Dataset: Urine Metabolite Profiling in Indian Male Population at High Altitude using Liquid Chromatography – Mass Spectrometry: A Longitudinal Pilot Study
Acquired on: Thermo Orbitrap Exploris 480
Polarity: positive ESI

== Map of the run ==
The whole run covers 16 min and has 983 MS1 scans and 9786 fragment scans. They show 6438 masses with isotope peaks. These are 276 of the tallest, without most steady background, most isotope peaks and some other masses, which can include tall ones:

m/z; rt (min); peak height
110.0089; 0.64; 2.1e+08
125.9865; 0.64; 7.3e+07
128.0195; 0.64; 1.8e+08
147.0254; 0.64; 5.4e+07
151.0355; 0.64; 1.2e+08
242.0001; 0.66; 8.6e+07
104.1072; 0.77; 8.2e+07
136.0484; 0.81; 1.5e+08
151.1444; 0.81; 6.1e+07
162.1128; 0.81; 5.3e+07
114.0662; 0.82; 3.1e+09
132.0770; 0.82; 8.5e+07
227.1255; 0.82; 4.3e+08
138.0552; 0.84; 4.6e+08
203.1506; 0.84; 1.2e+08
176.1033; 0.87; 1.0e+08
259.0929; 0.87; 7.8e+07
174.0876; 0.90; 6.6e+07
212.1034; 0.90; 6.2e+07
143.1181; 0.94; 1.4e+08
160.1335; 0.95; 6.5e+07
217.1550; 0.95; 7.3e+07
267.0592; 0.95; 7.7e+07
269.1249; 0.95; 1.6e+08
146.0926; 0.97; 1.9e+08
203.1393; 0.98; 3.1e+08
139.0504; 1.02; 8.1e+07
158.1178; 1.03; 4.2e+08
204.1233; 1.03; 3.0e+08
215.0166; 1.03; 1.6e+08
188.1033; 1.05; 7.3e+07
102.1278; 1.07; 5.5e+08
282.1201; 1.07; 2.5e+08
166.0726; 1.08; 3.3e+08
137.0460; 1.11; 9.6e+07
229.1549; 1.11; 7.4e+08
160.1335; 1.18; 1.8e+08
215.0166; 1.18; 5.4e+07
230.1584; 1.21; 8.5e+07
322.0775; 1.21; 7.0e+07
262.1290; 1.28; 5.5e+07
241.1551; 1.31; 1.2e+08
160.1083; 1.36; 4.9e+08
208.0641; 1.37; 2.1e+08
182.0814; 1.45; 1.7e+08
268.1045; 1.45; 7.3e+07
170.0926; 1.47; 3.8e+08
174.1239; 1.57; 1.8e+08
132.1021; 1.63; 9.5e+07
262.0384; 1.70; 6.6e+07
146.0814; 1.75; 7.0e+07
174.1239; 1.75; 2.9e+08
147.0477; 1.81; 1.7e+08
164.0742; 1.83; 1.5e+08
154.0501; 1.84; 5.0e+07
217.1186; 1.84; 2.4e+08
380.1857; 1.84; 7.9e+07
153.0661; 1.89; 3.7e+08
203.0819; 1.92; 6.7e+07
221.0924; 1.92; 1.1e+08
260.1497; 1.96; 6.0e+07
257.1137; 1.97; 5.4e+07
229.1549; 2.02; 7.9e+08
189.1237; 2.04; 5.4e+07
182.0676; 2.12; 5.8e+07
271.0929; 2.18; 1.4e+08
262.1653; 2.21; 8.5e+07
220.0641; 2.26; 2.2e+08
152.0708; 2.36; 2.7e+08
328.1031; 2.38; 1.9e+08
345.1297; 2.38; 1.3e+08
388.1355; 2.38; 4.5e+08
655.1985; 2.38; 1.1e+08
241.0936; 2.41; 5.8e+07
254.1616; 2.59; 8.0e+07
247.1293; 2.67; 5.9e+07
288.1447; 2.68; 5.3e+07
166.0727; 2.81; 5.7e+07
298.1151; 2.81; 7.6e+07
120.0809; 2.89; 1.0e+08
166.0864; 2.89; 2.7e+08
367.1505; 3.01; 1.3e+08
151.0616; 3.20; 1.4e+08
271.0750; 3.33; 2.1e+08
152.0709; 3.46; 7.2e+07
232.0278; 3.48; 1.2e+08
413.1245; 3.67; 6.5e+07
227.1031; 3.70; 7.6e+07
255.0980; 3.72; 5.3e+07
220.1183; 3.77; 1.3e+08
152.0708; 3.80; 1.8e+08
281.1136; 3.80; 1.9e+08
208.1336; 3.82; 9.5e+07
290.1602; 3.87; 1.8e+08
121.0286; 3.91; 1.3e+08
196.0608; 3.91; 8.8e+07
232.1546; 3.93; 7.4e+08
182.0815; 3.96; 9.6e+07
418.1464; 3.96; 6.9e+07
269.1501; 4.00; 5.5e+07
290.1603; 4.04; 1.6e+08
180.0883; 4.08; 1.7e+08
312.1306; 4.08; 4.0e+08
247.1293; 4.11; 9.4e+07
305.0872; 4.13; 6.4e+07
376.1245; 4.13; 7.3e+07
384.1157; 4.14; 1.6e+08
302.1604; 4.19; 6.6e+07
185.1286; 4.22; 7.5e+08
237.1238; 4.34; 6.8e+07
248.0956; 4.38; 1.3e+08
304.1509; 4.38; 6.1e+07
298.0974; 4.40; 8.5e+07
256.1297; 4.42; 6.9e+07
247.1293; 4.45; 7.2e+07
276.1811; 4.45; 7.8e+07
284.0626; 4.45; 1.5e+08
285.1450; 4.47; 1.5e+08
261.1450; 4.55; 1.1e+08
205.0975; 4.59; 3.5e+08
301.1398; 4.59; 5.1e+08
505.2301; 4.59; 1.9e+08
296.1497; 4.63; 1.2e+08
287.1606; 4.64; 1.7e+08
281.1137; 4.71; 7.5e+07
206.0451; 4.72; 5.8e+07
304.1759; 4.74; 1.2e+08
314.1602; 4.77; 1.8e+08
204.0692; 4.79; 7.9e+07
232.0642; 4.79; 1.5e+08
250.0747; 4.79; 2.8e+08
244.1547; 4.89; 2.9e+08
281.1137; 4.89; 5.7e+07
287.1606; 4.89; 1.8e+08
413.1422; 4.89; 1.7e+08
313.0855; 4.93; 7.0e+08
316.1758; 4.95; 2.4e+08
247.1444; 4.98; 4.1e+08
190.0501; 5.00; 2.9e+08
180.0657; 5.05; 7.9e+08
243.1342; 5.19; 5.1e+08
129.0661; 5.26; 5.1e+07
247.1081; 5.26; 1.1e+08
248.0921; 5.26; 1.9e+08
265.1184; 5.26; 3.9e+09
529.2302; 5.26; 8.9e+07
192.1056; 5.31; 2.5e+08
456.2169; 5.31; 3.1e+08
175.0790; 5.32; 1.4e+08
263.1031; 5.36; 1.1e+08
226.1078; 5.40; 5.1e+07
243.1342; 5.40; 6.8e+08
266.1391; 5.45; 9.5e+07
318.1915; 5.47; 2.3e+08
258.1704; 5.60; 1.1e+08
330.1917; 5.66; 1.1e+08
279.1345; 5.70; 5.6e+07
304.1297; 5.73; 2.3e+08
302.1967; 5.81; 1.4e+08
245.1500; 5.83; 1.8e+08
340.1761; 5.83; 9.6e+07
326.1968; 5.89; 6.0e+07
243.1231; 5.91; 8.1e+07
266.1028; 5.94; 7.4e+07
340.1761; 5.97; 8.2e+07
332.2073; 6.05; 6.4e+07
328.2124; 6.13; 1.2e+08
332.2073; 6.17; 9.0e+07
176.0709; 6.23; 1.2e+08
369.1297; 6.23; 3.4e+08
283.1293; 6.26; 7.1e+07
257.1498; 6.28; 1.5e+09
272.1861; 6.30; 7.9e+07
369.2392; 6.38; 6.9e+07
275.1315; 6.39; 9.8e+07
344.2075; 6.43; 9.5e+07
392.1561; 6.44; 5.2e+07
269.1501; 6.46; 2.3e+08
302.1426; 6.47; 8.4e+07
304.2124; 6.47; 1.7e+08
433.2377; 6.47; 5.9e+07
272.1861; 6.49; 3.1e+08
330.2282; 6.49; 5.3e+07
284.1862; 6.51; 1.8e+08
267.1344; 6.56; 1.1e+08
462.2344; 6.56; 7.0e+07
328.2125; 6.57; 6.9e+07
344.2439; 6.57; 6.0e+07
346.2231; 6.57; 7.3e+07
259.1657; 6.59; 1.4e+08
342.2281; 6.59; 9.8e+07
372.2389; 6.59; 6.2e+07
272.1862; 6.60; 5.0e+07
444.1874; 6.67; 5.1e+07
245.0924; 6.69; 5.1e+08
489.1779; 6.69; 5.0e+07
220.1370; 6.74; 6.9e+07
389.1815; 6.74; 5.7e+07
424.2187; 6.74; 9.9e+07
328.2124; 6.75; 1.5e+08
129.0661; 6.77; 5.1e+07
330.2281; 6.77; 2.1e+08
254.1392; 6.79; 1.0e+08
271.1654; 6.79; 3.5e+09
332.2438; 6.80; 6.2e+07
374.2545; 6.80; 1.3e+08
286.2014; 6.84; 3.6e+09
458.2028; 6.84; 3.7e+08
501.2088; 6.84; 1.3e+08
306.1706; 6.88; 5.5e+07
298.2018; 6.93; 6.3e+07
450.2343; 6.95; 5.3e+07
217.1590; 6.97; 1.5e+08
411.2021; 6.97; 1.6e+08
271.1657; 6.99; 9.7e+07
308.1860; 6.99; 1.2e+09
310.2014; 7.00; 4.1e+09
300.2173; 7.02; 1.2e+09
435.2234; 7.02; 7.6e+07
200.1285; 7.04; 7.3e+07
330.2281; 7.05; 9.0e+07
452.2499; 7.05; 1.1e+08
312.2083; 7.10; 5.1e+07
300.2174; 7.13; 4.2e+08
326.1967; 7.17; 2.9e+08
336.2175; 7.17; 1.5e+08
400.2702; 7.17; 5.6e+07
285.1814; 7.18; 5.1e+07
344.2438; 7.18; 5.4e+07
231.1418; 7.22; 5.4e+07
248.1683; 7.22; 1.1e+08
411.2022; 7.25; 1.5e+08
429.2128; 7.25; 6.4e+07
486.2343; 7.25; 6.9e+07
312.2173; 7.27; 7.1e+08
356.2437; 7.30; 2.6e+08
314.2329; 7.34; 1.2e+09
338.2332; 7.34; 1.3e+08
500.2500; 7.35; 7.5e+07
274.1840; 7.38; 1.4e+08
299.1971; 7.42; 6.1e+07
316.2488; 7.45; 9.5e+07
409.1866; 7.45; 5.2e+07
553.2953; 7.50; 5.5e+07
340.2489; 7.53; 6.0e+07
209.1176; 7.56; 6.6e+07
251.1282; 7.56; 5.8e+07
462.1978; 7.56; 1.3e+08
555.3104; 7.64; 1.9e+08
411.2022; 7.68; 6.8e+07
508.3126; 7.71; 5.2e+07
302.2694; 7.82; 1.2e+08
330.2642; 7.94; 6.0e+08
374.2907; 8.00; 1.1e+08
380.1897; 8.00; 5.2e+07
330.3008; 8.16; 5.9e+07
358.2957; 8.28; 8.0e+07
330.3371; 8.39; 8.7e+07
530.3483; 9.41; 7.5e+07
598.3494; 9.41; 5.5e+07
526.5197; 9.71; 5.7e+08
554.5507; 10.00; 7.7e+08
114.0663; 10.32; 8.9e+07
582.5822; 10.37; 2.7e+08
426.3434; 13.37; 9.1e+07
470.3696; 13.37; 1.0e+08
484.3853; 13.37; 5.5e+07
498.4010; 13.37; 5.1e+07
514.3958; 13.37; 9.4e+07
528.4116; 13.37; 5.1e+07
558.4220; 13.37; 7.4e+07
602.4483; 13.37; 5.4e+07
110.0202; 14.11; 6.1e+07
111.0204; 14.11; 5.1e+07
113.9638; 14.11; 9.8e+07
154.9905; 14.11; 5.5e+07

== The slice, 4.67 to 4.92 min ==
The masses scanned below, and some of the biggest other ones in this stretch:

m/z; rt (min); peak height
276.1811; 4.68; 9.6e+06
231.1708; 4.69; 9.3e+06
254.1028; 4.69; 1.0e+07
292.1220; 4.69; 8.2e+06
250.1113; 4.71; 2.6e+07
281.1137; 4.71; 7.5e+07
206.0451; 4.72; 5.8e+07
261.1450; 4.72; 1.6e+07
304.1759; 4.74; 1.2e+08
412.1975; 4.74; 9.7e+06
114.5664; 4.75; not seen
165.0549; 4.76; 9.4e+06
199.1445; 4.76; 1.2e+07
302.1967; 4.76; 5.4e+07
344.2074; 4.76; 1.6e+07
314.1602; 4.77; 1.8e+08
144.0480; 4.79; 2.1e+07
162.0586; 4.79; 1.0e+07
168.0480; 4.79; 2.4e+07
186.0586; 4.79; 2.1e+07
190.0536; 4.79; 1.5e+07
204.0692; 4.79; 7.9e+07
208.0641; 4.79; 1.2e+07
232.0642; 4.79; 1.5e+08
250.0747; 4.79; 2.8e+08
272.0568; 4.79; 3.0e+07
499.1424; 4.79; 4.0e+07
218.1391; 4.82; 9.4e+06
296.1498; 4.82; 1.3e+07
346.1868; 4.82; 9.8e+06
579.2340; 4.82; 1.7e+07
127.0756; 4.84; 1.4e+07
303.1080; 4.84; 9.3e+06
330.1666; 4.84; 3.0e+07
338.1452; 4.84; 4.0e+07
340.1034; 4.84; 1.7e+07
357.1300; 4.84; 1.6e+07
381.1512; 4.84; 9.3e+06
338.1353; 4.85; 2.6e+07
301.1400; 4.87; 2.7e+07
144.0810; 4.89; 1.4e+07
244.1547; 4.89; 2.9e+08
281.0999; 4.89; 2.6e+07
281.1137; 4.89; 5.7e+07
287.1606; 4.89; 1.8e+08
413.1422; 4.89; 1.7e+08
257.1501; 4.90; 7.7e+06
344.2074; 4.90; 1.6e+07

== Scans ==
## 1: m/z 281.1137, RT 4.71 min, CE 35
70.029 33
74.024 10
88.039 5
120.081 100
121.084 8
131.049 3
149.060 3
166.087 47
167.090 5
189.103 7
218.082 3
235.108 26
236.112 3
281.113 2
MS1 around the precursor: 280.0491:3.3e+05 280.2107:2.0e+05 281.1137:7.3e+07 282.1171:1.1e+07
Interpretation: [M+H]+ of C13H16N2O5; best candidate, uncertain: beta-aspartyl-phenylalanine, NC(CC(=O)NC(Cc1ccccc1)C(=O)O)C(=O)O.
Peak assignments:
- m/z 281.113 C13H17N2O5+ (precursor)
- m/z 235.108 C12H15N2O3+ (CH2O2 lost)
- m/z 189.103 C11H13N2O+ (C2H4O4 lost)
- m/z 166.087 C9H12NO2+ (C4H5NO3 lost)
- m/z 120.081 C8H10N+ (C5H7NO5 lost)
- m/z 88.039 C3H6NO2+ (C10H11NO3 lost)
- m/z 74.024 C2H4NO2+
- m/z 70.029 C3H4NO+
Ranked candidates for C13H16N2O5 [M+H]+:
- 0.62 beta-aspartyl-phenylalanine, NC(CC(=O)NC(Cc1ccccc1)C(=O)O)C(=O)O
- 0.05 Asp-Phe, NC(CC(=O)O)C(=O)NC(Cc1ccccc1)C(=O)O
- 0.33 none of these

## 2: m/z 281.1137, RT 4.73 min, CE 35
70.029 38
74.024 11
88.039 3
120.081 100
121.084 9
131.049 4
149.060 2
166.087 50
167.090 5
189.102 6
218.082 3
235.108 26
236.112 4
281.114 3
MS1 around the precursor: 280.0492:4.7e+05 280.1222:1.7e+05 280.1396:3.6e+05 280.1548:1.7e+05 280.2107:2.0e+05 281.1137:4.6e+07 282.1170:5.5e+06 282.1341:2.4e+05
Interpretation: [M+H]+ of C13H16N2O5; best candidate, uncertain: beta-aspartyl-phenylalanine, NC(CC(=O)NC(Cc1ccccc1)C(=O)O)C(=O)O.
Peak assignments:
- m/z 281.114 C13H17N2O5+ (precursor)
- m/z 235.108 C12H15N2O3+ (CH2O2 lost)
- m/z 189.102 C11H13N2O+ (C2H4O4 lost)
- m/z 166.087 C9H12NO2+ (C4H5NO3 lost)
- m/z 120.081 C8H10N+ (C5H7NO5 lost)
- m/z 74.024 C2H4NO2+
- m/z 70.029 C3H4NO+
Ranked candidates for C13H16N2O5 [M+H]+:
- 0.62 beta-aspartyl-phenylalanine, NC(CC(=O)NC(Cc1ccccc1)C(=O)O)C(=O)O
- 0.05 Asp-Phe, NC(CC(=O)O)C(=O)NC(Cc1ccccc1)C(=O)O
- 0.33 none of these

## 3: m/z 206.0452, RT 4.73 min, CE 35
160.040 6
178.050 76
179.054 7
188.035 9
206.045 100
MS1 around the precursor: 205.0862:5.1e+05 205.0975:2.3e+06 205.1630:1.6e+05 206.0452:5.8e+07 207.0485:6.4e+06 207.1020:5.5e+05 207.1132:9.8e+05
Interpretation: [M+H]+ of C10H7NO4; a weak lead is xanthurenic acid, O=C(O)c1cc(O)c2cccc(O)c2n1 or something close to it.
Peak assignments:
- m/z 206.045 C10H8NO4+ (precursor)
- m/z 188.035 C10H6NO3+ (H2O lost)
- m/z 178.050 C9H8NO3+ (CO lost)
- m/z 160.040 C9H6NO2+ (CH2O2 lost)
Ranked candidates for C10H7NO4 [M+H]+:
- 0.38 xanthurenic acid, O=C(O)c1cc(O)c2cccc(O)c2n1
- 0.62 none of these

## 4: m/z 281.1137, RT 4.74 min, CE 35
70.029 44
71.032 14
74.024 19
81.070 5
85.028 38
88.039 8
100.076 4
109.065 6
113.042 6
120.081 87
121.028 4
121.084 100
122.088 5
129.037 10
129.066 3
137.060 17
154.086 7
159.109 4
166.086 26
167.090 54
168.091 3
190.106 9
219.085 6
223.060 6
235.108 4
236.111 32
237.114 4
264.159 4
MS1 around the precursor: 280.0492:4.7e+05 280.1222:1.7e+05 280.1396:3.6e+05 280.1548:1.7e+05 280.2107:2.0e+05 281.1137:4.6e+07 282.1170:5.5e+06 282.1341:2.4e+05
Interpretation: Composition C13H17N2O5+; not identified further.
Peak assignments:
- m/z 235.108 C12H15N2O3+ (CH2O2 lost)
- m/z 223.060 C11H11O5+ (C2H6N2 lost)
- m/z 166.086 C9H12NO2+ (C4H5NO3 lost)
- m/z 154.086 C8H12NO2+ (C5H5NO3 lost)
- m/z 137.060 C8H9O2+ (C5H8N2O3 lost)
- m/z 120.081 C8H10N+ (C5H7NO5 lost)
- m/z 109.065 C7H9O+ (C6H8N2O4 lost)
- m/z 88.039 C3H6NO2+ (C10H11NO3 lost)
- m/z 85.028 C4H5O2+ (C9H12N2O3 lost)
- m/z 81.070 C6H9+
- m/z 74.024 C2H4NO2+
- m/z 70.029 C3H4NO+

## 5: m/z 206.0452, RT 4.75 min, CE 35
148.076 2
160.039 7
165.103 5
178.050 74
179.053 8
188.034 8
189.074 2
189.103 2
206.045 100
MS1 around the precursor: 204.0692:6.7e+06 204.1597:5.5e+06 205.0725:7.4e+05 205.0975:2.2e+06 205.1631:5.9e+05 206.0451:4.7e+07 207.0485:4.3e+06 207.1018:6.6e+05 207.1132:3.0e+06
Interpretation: [M+H]+ of C10H7NO4; a weak lead is xanthurenic acid, O=C(O)c1cc(O)c2cccc(O)c2n1 or something close to it.
Peak assignments:
- m/z 206.045 C10H8NO4+ (precursor)
- m/z 188.034 C10H6NO3+ (H2O lost)
- m/z 178.050 C9H8NO3+ (CO lost)
- m/z 160.039 C9H6NO2+ (CH2O2 lost)
Ranked candidates for C10H7NO4 [M+H]+:
- 0.38 xanthurenic acid, O=C(O)c1cc(O)c2cccc(O)c2n1
- 0.62 none of these

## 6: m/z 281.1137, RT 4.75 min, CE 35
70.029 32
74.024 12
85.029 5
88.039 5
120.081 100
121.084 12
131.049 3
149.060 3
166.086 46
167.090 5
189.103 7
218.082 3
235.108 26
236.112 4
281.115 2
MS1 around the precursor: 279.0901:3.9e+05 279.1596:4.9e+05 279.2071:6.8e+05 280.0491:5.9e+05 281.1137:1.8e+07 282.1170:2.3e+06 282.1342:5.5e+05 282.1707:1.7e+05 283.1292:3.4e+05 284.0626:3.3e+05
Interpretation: [M+H]+ of C13H16N2O5; best candidate, uncertain: beta-aspartyl-phenylalanine, NC(CC(=O)NC(Cc1ccccc1)C(=O)O)C(=O)O.
Peak assignments:
- m/z 281.115 C13H17N2O5+ (precursor)
- m/z 235.108 C12H15N2O3+ (CH2O2 lost)
- m/z 189.103 C11H13N2O+ (C2H4O4 lost)
- m/z 166.086 C9H12NO2+ (C4H5NO3 lost)
- m/z 120.081 C8H10N+ (C5H7NO5 lost)
- m/z 88.039 C3H6NO2+ (C10H11NO3 lost)
- m/z 85.029 C4H5O2+ (C9H12N2O3 lost)
- m/z 74.024 C2H4NO2+
- m/z 70.029 C3H4NO+
Ranked candidates for C13H16N2O5 [M+H]+:
- 0.62 beta-aspartyl-phenylalanine, NC(CC(=O)NC(Cc1ccccc1)C(=O)O)C(=O)O
- 0.05 Asp-Phe, NC(CC(=O)O)C(=O)NC(Cc1ccccc1)C(=O)O
- 0.33 none of these

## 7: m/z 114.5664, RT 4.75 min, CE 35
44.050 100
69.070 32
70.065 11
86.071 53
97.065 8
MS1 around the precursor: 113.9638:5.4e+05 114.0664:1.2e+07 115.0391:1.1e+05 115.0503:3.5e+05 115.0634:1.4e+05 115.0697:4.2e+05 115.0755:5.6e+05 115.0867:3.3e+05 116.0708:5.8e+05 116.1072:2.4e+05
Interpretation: Not annotated.

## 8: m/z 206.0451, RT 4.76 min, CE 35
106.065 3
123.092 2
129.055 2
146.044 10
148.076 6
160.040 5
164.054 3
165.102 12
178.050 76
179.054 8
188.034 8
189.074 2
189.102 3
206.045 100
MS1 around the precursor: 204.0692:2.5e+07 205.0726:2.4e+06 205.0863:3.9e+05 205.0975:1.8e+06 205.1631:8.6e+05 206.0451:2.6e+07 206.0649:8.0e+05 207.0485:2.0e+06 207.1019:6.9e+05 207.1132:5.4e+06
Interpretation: Ion C10H8NO4+, likely [M+H]+ of C10H7NO4; structure open. A better scan would help confirm this.
Peak assignments:
- m/z 206.045 C10H8NO4+ (precursor)
- m/z 188.034 C10H6NO3+ (H2O lost)
- m/z 178.050 C9H8NO3+ (CO lost)
- m/z 160.040 C9H6NO2+ (CH2O2 lost)

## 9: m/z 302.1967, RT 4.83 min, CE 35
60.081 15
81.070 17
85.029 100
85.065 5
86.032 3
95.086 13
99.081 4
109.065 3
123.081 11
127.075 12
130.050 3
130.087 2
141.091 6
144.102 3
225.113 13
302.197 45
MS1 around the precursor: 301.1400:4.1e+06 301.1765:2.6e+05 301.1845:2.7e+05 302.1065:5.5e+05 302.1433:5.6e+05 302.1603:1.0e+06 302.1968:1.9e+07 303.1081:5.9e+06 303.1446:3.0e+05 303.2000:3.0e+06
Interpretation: CAR 8:1;O, C15H27NO5, [M+H]+; acylcarnitine by its class-specific fragments.
Peak assignments:
- m/z 302.197 C15H28NO5+ (precursor)
- m/z 225.113 C12H17O4+
- m/z 141.091 C8H13O2+ (C7H15NO3 lost)
- m/z 127.075 C7H11O2+ (C8H17NO3 lost)
- m/z 123.081 C8H11O+ (C7H17NO4 lost)
- m/z 95.086 C7H11+
- m/z 85.065 C5H9O+
- m/z 85.029 C4H5O2+
- m/z 81.070 C6H9+
- m/z 60.081 C3H10N+

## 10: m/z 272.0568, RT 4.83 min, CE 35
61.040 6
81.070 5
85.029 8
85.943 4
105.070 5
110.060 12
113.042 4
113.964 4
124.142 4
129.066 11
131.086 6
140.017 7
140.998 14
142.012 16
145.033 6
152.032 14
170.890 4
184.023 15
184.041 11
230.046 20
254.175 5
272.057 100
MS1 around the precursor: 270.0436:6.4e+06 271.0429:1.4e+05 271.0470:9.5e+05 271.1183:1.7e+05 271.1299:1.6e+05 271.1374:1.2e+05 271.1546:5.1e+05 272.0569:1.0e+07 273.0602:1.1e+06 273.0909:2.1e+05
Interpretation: Ion C9H15NNaO5S+, likely [M+Na]+ of C9H15NO5S; structure open. This ion alone may not settle the call.
Peak assignments:
- m/z 272.057 C9H15NNaO5S+ (precursor)
- m/z 230.046 C7H13NNaO4S+ (C2H2O lost)
- m/z 184.041 C6H11NNaO2S+ (C3H4O3 lost)
- m/z 152.032 C5H7NNaO3+ (C4H8O2S lost)
- m/z 140.998 C4H6NaO2S+ (C5H9NO3 lost)
- m/z 140.017 C6H6NOS+
- m/z 113.964 C3NO2S+
- m/z 113.042 C6H9S+ (C3H6NNaO5 lost)
- m/z 110.060 C6H8NO+ (C3H7NaO4S lost)
- m/z 105.070 C8H9+
- m/z 85.029 C4H5O2+ (C5H10NNaO3S lost)
- m/z 81.070 C6H9+ (C3H6NNaO5S lost)

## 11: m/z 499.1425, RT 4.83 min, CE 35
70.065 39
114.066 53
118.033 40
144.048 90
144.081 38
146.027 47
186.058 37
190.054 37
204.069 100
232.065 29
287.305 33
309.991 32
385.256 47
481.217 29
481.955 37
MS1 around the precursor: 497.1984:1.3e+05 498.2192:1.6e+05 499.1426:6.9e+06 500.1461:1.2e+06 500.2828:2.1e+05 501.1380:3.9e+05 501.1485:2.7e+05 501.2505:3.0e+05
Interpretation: Ion C18H31N2O10S2+, likely [2M+H]+ of C9H15NO5S; structure open. This ion alone may not settle the call.
Peak assignments:
- m/z 309.991 C5H12NO10S2+ (C13H19N lost)
- m/z 204.069 C8H14NO3S+
- m/z 190.054 C7H12NO3S+
- m/z 186.058 C8H12NO2S+
- m/z 146.027 C5H8NO2S+
- m/z 144.081 C10H10N+
- m/z 144.048 C6H10NOS+
- m/z 118.033 C4H8NOS+
- m/z 70.065 C4H8N+

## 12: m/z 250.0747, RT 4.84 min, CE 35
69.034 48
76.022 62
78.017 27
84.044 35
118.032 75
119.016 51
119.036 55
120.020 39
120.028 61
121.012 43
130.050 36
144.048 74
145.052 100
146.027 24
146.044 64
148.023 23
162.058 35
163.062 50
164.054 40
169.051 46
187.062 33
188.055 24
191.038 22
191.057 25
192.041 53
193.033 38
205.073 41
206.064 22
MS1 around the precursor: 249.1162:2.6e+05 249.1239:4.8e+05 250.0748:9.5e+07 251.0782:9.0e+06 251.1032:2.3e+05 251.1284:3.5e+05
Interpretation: Elutes with scan 10, and the two masses fit one molecule, C9H15NO5S, as [M+Na]+ there and [M+H]+ here. The ion is then C9H16NO5S+.
Peak assignments:
- m/z 191.038 C7H11O4S+ (C2H5NO lost)
- m/z 188.055 C7H10NO5+ (C2H6S lost)
- m/z 163.062 C9H9NO2+•
- m/z 162.058 C6H12NO2S+ (C3H4O3 lost)
- m/z 146.027 C5H8NO2S+ (C4H8O3 lost)
- m/z 145.052 C9H7NO+•
- m/z 144.048 C6H10NOS+ (C3H6O4 lost)
- m/z 130.050 C5H8NO3+ (C4H8O2S lost)
- m/z 120.020 C7H4O2+•
- m/z 119.036 C7H5NO+•
- m/z 119.016 C4H7O2S+ (C5H9NO3 lost)
- m/z 118.032 C4H8NOS+ (C5H8O4 lost)
- m/z 84.044 C4H6NO+ (C5H10O4S lost)
- m/z 76.022 C2H6NS+ (C7H10O5 lost)
- m/z 69.034 C4H5O+ (C5H11NO4S lost)
Ranked candidates for C9H15NO5S [M+H]+:
- 0.09 CC(=O)NC(CSCC(C)C(=O)O)C(=O)O
- 0.07 3-[(2R)-2-acetamido-2-carboxyethyl]sulfanylbutanoic acid, CC(=O)NC(CSC(C)CC(=O)O)C(=O)O
- 0.84 none of these

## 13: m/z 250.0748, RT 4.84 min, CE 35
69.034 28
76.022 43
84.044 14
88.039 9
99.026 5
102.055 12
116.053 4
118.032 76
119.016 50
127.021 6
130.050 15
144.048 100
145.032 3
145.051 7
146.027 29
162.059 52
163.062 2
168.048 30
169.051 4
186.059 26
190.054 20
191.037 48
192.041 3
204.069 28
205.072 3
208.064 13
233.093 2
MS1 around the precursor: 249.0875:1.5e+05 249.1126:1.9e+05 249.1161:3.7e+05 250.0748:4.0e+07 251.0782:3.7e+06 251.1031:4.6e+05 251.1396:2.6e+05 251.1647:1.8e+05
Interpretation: Comes out with scan 10, and the two masses fit one molecule, C9H15NO5S, as [M+Na]+ there and [M+H]+ here. So this ion is probably C9H16NO5S+.
Peak assignments:
- m/z 208.064 C7H14NO4S+ (C2H2O lost)
- m/z 204.069 C8H14NO3S+ (CH2O2 lost)
- m/z 191.037 C7H11O4S+ (C2H5NO lost)
- m/z 190.054 C7H12NO3S+ (C2H4O2 lost)
- m/z 186.059 C8H12NO2S+ (CH2O2 + H2O lost)
- m/z 168.048 C8H10NOS+
- m/z 162.059 C6H12NO2S+ (C3H4O3 lost)
- m/z 146.027 C5H8NO2S+ (C4H8O3 lost)
- m/z 144.048 C6H10NOS+ (C3H6O4 lost)
- m/z 130.050 C5H8NO3+ (C4H8O2S lost)
- m/z 127.021 C6H7OS+ (C3H9NO4 lost)
- m/z 119.016 C4H7O2S+ (C5H9NO3 lost)
- m/z 118.032 C4H8NOS+ (C5H8O4 lost)
- m/z 102.055 C4H8NO2+ (C5H8O3S lost)
- m/z 99.026 C5H7S+ (C4H9NO5 lost)
- m/z 88.039 C3H6NO2+ (C6H10O3S lost)
- m/z 84.044 C4H6NO+ (C5H10O4S lost)
- m/z 76.022 C2H6NS+ (C7H10O5 lost)
- m/z 69.034 C4H5O+ (C5H11NO4S lost)
Ranked candidates for C9H15NO5S [M+H]+:
- 0.35 CC(=O)NC(CSCC(C)C(=O)O)C(=O)O
- 0.26 3-[(2R)-2-acetamido-2-carboxyethyl]sulfanylbutanoic acid, CC(=O)NC(CSC(C)CC(=O)O)C(=O)O
- 0.39 none of these

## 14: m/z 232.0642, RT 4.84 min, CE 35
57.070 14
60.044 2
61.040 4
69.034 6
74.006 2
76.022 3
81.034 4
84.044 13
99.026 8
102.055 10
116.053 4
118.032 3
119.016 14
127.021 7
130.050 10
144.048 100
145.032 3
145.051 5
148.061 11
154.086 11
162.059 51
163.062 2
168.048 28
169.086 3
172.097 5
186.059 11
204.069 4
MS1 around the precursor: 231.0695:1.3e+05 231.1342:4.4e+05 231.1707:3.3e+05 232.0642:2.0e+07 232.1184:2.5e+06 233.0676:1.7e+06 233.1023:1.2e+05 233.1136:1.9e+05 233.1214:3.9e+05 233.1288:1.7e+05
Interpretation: Comes out with scan 11, and together they fit one molecule, C9H15NO5S, as [2M+H]+ there and [M+H-H2O]+ here. So this ion is probably C9H14NO4S+.
Peak assignments:
- m/z 204.069 C8H14NO3S+ (CO lost)
- m/z 186.059 C8H12NO2S+ (CH2O2 lost)
- m/z 172.097 C8H14NO3+ (COS lost)
- m/z 168.048 C8H10NOS+ (CH2O2 + H2O lost)
- m/z 162.059 C6H12NO2S+ (C3H2O2 lost)
- m/z 154.086 C8H12NO2+ (CH2O2S lost)
- m/z 148.061 C5H10NO4+ (C4H4S lost)
- m/z 144.048 C6H10NOS+ (C3H4O3 lost)
- m/z 130.050 C5H8NO3+ (C4H6OS lost)
- m/z 127.021 C6H7OS+ (C3H7NO3 lost)
- m/z 119.016 C4H7O2S+ (C5H7NO2 lost)
- m/z 116.053 C5H10NS+ (C4H4O4 lost)
- m/z 102.055 C4H8NO2+ (C5H6O2S lost)
- m/z 99.026 C5H7S+ (C4H7NO4 lost)
- m/z 84.044 C4H6NO+ (C5H8O3S lost)
- m/z 69.034 C4H5O+ (C5H9NO3S lost)
- m/z 57.070 C4H9+ (C5H5NO4S lost)

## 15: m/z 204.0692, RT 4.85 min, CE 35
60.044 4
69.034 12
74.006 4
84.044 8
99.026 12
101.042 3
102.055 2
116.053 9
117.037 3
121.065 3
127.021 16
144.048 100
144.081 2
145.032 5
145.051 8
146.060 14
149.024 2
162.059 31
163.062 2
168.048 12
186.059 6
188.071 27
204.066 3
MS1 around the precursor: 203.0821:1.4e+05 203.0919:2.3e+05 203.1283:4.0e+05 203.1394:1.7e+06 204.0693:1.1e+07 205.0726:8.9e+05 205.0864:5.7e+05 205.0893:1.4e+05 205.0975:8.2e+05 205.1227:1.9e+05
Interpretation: Elutes with scan 11, which has this ion among its fragments, so it may be a piece formed before the scan. Without that clue: Composition C8H14NO3S+; not identified further. Possibly formed in the source.
Peak assignments:
- m/z 186.059 C8H12NO2S+ (H2O lost)
- m/z 168.048 C8H10NOS+ (2 H2O lost)
- m/z 162.059 C6H12NO2S+ (C2H2O lost)
- m/z 145.032 C6H9O2S+ (C2H5NO lost)
- m/z 144.048 C6H10NOS+ (C2H4O2 lost)
- m/z 127.021 C6H7OS+ (C2H7NO2 lost)
- m/z 116.053 C5H10NS+ (C3H4O3 lost)
- m/z 99.026 C5H7S+ (C3H7NO3 lost)
- m/z 84.044 C4H6NO+ (C4H8O2S lost)
- m/z 69.034 C4H5O+ (C4H9NO2S lost)

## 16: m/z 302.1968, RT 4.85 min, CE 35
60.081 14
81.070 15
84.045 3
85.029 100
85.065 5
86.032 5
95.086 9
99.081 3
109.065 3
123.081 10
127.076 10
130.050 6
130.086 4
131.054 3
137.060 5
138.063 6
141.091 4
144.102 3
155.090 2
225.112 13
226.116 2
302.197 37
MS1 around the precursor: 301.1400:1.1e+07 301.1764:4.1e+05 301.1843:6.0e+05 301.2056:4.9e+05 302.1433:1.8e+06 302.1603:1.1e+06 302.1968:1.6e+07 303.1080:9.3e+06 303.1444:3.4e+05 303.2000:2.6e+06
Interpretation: Fragments are those of a acylcarnitine. Mass fits CAR 8:1;O, C15H27NO5, as [M+H]+.
Peak assignments:
- m/z 302.197 C15H28NO5+ (precursor)
- m/z 225.112 C12H17O4+
- m/z 137.060 C8H9O2+
- m/z 130.086 C6H12NO2+ (C9H16O3 lost)
- m/z 130.050 C5H8NO3+ (C10H20O2 lost)
- m/z 127.076 C7H11O2+ (C8H17NO3 lost)
- m/z 123.081 C8H11O+ (C7H17NO4 lost)
- m/z 95.086 C7H11+
- m/z 85.065 C5H9O+
- m/z 85.029 C4H5O2+
- m/z 81.070 C6H9+
- m/z 60.081 C3H10N+

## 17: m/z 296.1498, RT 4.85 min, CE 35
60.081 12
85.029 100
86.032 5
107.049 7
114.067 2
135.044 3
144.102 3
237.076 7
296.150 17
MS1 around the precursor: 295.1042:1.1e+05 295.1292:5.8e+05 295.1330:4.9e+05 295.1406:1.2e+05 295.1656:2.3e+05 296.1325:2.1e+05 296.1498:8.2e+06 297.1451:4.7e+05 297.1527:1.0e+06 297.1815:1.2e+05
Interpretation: Composition C15H22NO5+; not identified further.
Peak assignments:
- m/z 296.150 C15H22NO5+ (precursor)
- m/z 237.076 C12H13O5+ (C3H9N lost)
- m/z 107.049 C7H7O+ (C8H15NO4 lost)
- m/z 85.029 C4H5O2+
- m/z 60.081 C3H10N+

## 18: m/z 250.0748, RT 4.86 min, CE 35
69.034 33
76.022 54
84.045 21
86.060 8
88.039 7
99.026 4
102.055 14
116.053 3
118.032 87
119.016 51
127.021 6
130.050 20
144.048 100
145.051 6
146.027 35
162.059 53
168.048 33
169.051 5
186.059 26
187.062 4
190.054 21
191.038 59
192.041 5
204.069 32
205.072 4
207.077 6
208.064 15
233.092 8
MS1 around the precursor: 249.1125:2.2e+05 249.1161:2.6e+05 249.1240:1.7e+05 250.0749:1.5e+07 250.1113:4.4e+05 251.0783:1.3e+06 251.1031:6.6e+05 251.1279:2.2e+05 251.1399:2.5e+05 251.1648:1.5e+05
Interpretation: Comes out with scan 10, and the two masses fit one molecule, C9H15NO5S, as [M+Na]+ there and [M+H]+ here. The ion is then C9H16NO5S+.
Peak assignments:
- m/z 208.064 C7H14NO4S+ (C2H2O lost)
- m/z 204.069 C8H14NO3S+ (CH2O2 lost)
- m/z 191.038 C7H11O4S+ (C2H5NO lost)
- m/z 190.054 C7H12NO3S+ (C2H4O2 lost)
- m/z 186.059 C8H12NO2S+ (CH2O2 + H2O lost)
- m/z 168.048 C8H10NOS+
- m/z 162.059 C6H12NO2S+ (C3H4O3 lost)
- m/z 146.027 C5H8NO2S+ (C4H8O3 lost)
- m/z 144.048 C6H10NOS+ (C3H6O4 lost)
- m/z 130.050 C5H8NO3+ (C4H8O2S lost)
- m/z 127.021 C6H7OS+ (C3H9NO4 lost)
- m/z 119.016 C4H7O2S+ (C5H9NO3 lost)
- m/z 118.032 C4H8NOS+ (C5H8O4 lost)
- m/z 102.055 C4H8NO2+ (C5H8O3S lost)
- m/z 99.026 C5H7S+ (C4H9NO5 lost)
- m/z 88.039 C3H6NO2+ (C6H10O3S lost)
- m/z 86.060 C4H8NO+ (C5H8O4S lost)
- m/z 84.045 C4H6NO+ (C5H10O4S lost)
- m/z 76.022 C2H6NS+ (C7H10O5 lost)
- m/z 69.034 C4H5O+ (C5H11NO4S lost)
Ranked candidates for C9H15NO5S [M+H]+:
- 0.35 CC(=O)NC(CSCC(C)C(=O)O)C(=O)O
- 0.26 3-[(2R)-2-acetamido-2-carboxyethyl]sulfanylbutanoic acid, CC(=O)NC(CSC(C)CC(=O)O)C(=O)O
- 0.39 none of these

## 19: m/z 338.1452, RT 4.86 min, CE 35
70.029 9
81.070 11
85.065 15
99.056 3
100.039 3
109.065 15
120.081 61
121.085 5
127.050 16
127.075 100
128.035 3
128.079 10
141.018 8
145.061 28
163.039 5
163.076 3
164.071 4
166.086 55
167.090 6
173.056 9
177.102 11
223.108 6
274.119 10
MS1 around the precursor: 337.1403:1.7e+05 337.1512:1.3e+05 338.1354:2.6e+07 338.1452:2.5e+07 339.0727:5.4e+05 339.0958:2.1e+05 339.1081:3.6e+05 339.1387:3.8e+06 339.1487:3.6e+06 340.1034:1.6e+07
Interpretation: Composition C13H24NO9+; not identified further.
Peak assignments:
- m/z 166.086 C9H12NO2+
- m/z 163.039 C9H7O3+
- m/z 141.018 C6H5O4+
- m/z 127.075 C7H11O2+
- m/z 109.065 C7H9O+
- m/z 85.065 C5H9O+
- m/z 81.070 C6H9+

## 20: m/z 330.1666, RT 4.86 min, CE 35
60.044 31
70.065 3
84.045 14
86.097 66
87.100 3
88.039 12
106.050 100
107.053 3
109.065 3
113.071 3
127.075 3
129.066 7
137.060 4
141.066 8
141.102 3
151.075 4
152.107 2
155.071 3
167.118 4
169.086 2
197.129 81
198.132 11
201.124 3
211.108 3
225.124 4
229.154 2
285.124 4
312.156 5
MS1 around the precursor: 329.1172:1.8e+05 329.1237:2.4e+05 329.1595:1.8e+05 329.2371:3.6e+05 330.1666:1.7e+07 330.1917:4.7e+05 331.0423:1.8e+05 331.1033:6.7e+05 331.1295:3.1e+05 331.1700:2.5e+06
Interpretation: Composition C14H24N3O6+; not identified further.
Peak assignments:
- m/z 312.156 C14H22N3O5+ (H2O lost)
- m/z 225.124 C11H17N2O3+ (C3H7NO3 lost)
- m/z 197.129 C10H17N2O2+ (C4H7NO4 lost)
- m/z 141.066 C6H9N2O2+ (C8H15NO4 lost)
- m/z 129.066 C5H9N2O2+
- m/z 106.050 C3H8NO3+
- m/z 88.039 C3H6NO2+
- m/z 86.097 C5H12N+
- m/z 84.045 C4H6NO+
- m/z 60.044 C2H6NO+
Ranked candidates:
- 0.12 Glu-Leu-Ser, CC(C)CC(NC(=O)C(N)CCC(=O)O)C(=O)NC(CO)C(=O)O as [M+H-H2O]+
- 0.07 CC(C)CC(NC(=O)C1CCC(=O)N1)C(=O)NC(CO)C(=O)O as [M+H]+ (in silico)
- 0.04 Glu-Ile-Ser, CCC(C)C(NC(=O)C(N)CCC(=O)O)C(=O)NC(CO)C(=O)O as [M+H-H2O]+
- 0.77 none of these

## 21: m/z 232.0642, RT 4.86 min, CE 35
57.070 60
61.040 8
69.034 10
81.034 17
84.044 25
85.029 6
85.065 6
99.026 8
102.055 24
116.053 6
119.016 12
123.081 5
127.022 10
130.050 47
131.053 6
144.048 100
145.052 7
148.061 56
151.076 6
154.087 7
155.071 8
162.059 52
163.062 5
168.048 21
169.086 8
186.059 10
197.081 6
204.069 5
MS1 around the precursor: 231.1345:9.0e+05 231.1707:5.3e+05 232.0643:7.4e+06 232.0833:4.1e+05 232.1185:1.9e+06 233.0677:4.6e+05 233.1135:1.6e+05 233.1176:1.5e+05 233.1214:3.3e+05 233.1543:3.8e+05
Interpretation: Comes out with scan 11, and the two masses fit one molecule, C9H15NO5S, as [2M+H]+ there and [M+H-H2O]+ here. The ion is then C9H14NO4S+.
Peak assignments:
- m/z 204.069 C8H14NO3S+ (CO lost)
- m/z 186.059 C8H12NO2S+ (CH2O2 lost)
- m/z 169.086 C9H13O3+ (HNOS lost)
- m/z 168.048 C8H10NOS+ (CH2O2 + H2O lost)
- m/z 162.059 C6H12NO2S+ (C3H2O2 lost)
- m/z 155.071 C8H11O3+ (CH3NOS lost)
- m/z 154.087 C8H12NO2+ (CH2O2S lost)
- m/z 151.076 C9H11O2+ (H3NO2S lost)
- m/z 148.061 C5H10NO4+ (C4H4S lost)
- m/z 144.048 C6H10NOS+ (C3H4O3 lost)
- m/z 130.050 C5H8NO3+ (C4H6OS lost)
- m/z 127.022 C6H7OS+ (C3H7NO3 lost)
- m/z 123.081 C8H11O+ (CH3NO3S lost)
- m/z 119.016 C4H7O2S+ (C5H7NO2 lost)
- m/z 116.053 C5H10NS+ (C4H4O4 lost)
- m/z 102.055 C4H8NO2+ (C5H6O2S lost)
- m/z 99.026 C5H7S+ (C4H7NO4 lost)
- m/z 85.065 C5H9O+ (C4H5NO3S lost)
- m/z 85.029 C4H5O2+ (C5H9NO2S lost)
- m/z 84.044 C4H6NO+ (C5H8O3S lost)
- m/z 81.034 C5H5O+ (C4H9NO3S lost)
- m/z 69.034 C4H5O+ (C5H9NO3S lost)
- m/z 57.070 C4H9+ (C5H5NO4S lost)

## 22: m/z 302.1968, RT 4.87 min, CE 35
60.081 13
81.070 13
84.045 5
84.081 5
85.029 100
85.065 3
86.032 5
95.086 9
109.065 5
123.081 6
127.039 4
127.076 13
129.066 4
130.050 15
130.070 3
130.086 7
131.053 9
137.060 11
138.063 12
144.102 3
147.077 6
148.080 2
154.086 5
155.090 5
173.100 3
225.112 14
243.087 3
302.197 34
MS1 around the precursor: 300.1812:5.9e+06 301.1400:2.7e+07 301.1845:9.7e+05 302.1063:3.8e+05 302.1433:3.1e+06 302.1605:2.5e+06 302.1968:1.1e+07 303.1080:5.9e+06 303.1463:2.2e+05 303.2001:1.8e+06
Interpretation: Fragments are those of a acylcarnitine. Mass fits CAR 8:1;O, C15H27NO5, as [M+H]+. Only the carbons, unsaturation and extra oxygens of the chain are known.
Peak assignments:
- m/z 302.197 C15H28NO5+ (precursor)
- m/z 225.112 C12H17O4+
- m/z 154.086 C8H12NO2+ (C7H16O3 lost)
- m/z 137.060 C8H9O2+
- m/z 130.086 C6H12NO2+ (C9H16O3 lost)
- m/z 130.050 C5H8NO3+ (C10H20O2 lost)
- m/z 127.076 C7H11O2+ (C8H17NO3 lost)
- m/z 123.081 C8H11O+ (C7H17NO4 lost)
- m/z 109.065 C7H9O+ (C8H19NO4 lost)
- m/z 95.086 C7H11+
- m/z 85.029 C4H5O2+
- m/z 84.081 C5H10N+
- m/z 84.045 C4H6NO+
- m/z 81.070 C6H9+
- m/z 60.081 C3H10N+

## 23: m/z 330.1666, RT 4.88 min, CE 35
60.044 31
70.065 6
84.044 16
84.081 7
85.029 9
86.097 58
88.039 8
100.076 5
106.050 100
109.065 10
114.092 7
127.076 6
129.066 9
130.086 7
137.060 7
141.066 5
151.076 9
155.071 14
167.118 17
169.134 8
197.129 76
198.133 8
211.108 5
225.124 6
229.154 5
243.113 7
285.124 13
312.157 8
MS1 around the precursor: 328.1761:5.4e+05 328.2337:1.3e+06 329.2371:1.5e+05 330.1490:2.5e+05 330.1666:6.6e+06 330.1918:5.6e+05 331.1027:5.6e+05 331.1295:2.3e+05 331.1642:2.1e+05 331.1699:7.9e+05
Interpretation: Ion C14H24N3O6+, likely [M+H]+ of C14H23N3O6; structure open.
Peak assignments:
- m/z 312.157 C14H22N3O5+ (H2O lost)
- m/z 229.154 C11H21N2O3+ (C3H3NO3 lost)
- m/z 225.124 C11H17N2O3+ (C3H7NO3 lost)
- m/z 211.108 C10H15N2O3+ (C4H9NO3 lost)
- m/z 197.129 C10H17N2O2+ (C4H7NO4 lost)
- m/z 169.134 C9H17N2O+ (C5H7NO5 lost)
- m/z 167.118 C9H15N2O+ (C5H9NO5 lost)
- m/z 155.071 C8H11O3+ (C6H13N3O3 lost)
- m/z 151.076 C9H11O2+ (C5H13N3O4 lost)
- m/z 141.066 C6H9N2O2+ (C8H15NO4 lost)
- m/z 137.060 C8H9O2+ (C6H15N3O4 lost)
- m/z 130.086 C6H12NO2+
- m/z 129.066 C5H9N2O2+
- m/z 127.076 C7H11O2+
- m/z 114.092 C6H12NO+
- m/z 109.065 C7H9O+
- m/z 106.050 C3H8NO3+
- m/z 100.076 C5H10NO+
- m/z 88.039 C3H6NO2+
- m/z 86.097 C5H12N+
- m/z 85.029 C4H5O2+
- m/z 84.081 C5H10N+
- m/z 84.044 C4H6NO+
- m/z 70.065 C4H8N+
- m/z 60.044 C2H6NO+

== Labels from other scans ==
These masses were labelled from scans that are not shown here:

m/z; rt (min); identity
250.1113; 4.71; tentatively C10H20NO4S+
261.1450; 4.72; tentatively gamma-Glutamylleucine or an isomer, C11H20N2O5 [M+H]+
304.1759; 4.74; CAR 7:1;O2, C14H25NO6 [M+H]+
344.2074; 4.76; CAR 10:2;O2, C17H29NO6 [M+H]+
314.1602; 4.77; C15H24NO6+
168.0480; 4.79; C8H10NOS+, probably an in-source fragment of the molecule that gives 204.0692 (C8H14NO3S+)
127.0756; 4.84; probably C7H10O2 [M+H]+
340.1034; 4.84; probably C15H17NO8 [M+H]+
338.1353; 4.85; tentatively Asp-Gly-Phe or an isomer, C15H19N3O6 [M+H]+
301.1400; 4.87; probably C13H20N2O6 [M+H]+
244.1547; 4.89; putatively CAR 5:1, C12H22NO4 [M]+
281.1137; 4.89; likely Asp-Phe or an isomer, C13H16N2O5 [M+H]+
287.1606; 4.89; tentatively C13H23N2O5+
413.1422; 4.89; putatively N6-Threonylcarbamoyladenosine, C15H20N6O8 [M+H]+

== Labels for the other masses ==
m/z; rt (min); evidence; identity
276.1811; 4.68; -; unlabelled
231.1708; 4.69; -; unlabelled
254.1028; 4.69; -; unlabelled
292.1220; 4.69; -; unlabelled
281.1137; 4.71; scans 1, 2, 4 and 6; tentatively beta-aspartyl-phenylalanine, C13H16N2O5 [M+H]+
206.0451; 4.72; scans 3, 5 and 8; tentatively xanthurenic acid or an isomer, C10H7NO4 [M+H]+
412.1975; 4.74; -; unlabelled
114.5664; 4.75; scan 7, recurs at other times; unlabelled (perhaps background, or a peak's tail)
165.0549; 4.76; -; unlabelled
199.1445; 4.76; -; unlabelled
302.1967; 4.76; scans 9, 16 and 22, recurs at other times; CAR 8:1;O, C15H27NO5 [M+H]+ (perhaps background, or a peak's tail)
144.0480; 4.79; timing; probably an in-source fragment of the molecule that gives 250.0747 (C9H15NO5S)
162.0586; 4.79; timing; probably an in-source fragment of the molecule that gives 250.0747 (C9H15NO5S)
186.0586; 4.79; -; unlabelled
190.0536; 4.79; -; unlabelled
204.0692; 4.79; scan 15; C8H14NO3S+
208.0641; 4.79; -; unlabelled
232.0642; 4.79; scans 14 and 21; C9H14NO4S+
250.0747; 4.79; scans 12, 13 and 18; probably C9H15NO5S [M+H]+
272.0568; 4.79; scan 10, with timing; probably [M+Na]+ of the molecule that gives 250.0747 (C9H15NO5S)
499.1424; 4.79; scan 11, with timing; probably [2M+H]+ of the molecule that gives 250.0747 (C9H15NO5S)
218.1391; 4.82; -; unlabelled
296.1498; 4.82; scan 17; C15H22NO5+
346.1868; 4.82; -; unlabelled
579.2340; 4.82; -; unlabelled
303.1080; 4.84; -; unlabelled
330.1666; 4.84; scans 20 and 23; probably C14H23N3O6 [M+H]+
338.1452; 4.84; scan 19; C13H24NO9+
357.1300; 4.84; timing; probably [M+NH4]+ of the molecule that gives 340.1034 (C15H17NO8)
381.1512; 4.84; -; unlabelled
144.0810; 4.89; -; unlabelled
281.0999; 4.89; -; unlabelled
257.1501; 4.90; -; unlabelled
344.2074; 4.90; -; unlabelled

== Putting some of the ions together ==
- At 4.79 min, 5 masses probably come from one molecule, C9H15NO5S: 250.0747 [M+H]+, 272.0568 [M+Na]+, 499.1424 [2M+H]+, 144.0480 fragment and 162.0586 fragment.
- At 4.84 min, 2 masses probably come from one molecule, C15H17NO8: 340.1034 [M+H]+ and 357.1300 [M+NH4]+.